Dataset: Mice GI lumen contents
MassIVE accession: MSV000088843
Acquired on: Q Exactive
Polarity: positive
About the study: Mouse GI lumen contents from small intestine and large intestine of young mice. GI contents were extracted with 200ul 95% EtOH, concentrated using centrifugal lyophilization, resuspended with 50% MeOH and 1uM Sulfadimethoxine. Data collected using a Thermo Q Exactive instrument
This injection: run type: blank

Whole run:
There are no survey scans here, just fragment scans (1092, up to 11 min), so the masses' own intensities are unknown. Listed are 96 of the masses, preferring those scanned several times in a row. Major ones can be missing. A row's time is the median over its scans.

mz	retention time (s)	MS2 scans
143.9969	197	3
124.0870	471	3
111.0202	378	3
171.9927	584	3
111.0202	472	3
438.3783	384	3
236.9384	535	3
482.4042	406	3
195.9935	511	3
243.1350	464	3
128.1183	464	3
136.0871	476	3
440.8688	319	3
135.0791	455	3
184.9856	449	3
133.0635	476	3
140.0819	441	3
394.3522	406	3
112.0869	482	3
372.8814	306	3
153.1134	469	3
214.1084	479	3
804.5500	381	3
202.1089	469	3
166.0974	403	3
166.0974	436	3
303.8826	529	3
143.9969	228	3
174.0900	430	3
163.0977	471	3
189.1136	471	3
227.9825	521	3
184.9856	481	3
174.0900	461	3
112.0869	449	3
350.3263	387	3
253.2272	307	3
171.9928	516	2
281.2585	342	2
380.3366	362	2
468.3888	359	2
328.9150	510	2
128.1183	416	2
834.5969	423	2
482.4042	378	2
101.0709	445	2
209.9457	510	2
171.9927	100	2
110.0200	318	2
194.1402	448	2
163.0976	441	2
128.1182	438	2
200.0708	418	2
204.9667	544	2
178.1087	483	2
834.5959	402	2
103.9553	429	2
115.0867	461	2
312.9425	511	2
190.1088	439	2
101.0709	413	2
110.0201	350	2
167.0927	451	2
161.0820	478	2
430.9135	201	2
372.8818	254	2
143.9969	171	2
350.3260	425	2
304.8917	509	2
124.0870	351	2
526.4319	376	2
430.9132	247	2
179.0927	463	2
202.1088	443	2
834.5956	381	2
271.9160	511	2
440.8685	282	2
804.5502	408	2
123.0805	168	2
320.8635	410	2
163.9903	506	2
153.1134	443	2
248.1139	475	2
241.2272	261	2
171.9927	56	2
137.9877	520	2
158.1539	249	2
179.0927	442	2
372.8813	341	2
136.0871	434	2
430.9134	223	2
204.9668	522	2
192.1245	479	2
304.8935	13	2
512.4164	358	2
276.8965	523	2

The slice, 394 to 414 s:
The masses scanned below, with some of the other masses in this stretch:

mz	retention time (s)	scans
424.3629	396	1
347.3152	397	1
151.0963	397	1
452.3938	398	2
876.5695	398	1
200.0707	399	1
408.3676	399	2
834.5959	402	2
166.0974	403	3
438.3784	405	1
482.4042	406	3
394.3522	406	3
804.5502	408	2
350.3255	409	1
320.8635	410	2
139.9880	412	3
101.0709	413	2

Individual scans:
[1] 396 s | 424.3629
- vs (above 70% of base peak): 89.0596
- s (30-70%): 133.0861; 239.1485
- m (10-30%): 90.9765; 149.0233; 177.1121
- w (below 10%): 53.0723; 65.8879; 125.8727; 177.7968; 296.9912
[M+NH4]+ of C22H46O6; probably Laureth-5, CCCCCCCCCCCCOCCOCCOCCOCCOCCO or a near isomer. Likely class: Organooxygen compounds.
Candidates for C22H46O6 [M+NH4]+, with the chance of each: Laureth-5, CCCCCCCCCCCCOCCOCCOCCOCCOCCO, p=0.47; CCCCCCCCCCC(C)OCCOCCOCCOCCOCCO, p=0.17; CCCCCCCCCC(CC)OCCOCCOCCOCCOCCO, p=0.09; CCCCCCCC(CCCC)OCCOCCOCCOCCOCCO, p=0.04; not listed, p=0.23
Assigned peaks: 239.1485: C10H23O6+

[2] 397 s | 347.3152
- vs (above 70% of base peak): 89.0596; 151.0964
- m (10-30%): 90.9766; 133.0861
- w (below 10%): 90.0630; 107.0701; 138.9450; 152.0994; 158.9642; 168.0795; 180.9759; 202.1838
[M+H]+ of C20H42O4; probably 2-[2-(2-tetradecoxyethoxy)ethoxy]ethanol, CCCCCCCCCCCCCCOCCOCCOCCO or a near isomer. Likely class: Organooxygen compounds.
Assigned peaks: 107.0701: C4H11O3+; 151.0964: C6H15O4+

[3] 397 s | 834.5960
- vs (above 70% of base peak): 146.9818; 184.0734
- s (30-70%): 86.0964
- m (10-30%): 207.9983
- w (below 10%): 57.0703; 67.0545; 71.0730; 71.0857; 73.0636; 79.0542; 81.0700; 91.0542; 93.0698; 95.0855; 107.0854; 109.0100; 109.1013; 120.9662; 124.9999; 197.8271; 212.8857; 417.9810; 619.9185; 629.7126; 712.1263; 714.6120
Tentative composition C46H86NNaO8P+. Likely class: Glycerophospholipids. A better scan would help confirm this.
Assigned peaks: 57.0703: C4H9+; 71.0857: C5H11+; 81.0700: C6H9+; 86.0964: C5H12N+; 93.0698: C7H9+; 95.0855: C7H11+; 146.9818: C2H5NaO4P+; 207.9983: C3H8NNaO6P+

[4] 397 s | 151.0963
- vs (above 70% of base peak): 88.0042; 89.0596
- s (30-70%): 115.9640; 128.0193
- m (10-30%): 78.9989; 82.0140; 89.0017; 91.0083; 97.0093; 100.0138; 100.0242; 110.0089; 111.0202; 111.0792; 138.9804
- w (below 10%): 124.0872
C6H15O4+; most likely C6H14O4 as [M+H]+. No structure assigned. Much of the strong signal is not assigned to this ion.

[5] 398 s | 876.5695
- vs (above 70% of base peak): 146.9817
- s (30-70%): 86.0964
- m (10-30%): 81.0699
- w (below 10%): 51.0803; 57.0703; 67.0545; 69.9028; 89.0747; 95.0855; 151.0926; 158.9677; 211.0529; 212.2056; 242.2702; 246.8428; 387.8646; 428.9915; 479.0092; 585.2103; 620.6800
Tentative composition C47H84NNaO10P+. Another ion of the same compound would help confirm this.
Assigned peaks: 57.0703: C4H9+; 67.0545: C5H7+; 81.0699: C6H9+; 86.0964: C5H12N+; 95.0855: C7H11+; 146.9817: C2H5NaO4P+; 211.0529: C10H12O3P+

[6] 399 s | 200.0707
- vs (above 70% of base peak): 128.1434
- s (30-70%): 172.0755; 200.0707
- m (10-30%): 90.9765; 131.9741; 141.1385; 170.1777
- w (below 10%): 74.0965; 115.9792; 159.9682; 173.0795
Mass differences fit CO to 172.0755. Formula: undetermined. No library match.

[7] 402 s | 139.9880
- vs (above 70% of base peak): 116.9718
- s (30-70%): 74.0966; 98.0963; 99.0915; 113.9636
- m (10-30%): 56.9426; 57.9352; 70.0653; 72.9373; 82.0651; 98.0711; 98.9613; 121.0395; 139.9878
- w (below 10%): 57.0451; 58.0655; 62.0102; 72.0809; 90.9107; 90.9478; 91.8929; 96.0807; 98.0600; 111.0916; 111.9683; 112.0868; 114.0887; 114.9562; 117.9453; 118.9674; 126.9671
Reads as inorganic or metal-containing ion. A better scan would help confirm this.

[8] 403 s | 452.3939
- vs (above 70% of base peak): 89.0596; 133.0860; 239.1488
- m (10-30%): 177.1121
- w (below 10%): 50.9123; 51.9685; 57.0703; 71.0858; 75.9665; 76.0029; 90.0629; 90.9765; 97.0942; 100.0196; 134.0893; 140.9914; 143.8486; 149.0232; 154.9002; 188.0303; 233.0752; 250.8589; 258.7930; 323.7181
[M+NH4]+ of C24H50O6; probably CCCCCCCCCCCCCCOCCOCCOCCOCCOCCO or a near isomer. Likely class: Organooxygen compounds.
Assigned peaks: 57.0703: C4H9+; 71.0858: C5H11+; 239.1488: C10H23O6+

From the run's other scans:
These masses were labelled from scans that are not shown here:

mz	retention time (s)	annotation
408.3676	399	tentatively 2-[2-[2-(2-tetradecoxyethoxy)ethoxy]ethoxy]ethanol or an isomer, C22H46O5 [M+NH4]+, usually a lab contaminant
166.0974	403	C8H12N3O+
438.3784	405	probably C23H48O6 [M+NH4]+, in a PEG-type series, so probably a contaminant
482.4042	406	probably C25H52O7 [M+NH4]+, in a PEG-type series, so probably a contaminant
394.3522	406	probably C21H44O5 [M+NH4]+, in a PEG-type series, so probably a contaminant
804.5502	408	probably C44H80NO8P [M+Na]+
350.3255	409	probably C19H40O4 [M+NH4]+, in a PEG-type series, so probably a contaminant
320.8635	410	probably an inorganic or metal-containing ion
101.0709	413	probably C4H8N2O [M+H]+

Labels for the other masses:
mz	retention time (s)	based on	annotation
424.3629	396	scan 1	likely Laureth-5 or an isomer, C22H46O6 [M+NH4]+, usually a lab contaminant
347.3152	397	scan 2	likely 2-[2-(2-tetradecoxyethoxy)ethoxy]ethanol or an isomer, C20H42O4 [M+H]+, usually a lab contaminant
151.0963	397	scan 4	probably C6H14O4 [M+H]+ (the spectrum may be mixed)
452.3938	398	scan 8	likely CCCCCCCCCCCCCCOCCOCCOCCOCCOCCO or an isomer, C24H50O6 [M+NH4]+, usually a lab contaminant
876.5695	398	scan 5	tentatively C47H84NNaO10P+
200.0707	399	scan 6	not assigned
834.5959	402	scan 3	tentatively C46H86NNaO8P+
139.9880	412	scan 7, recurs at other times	probably an inorganic or metal-containing ion (perhaps background, or a peak's tail)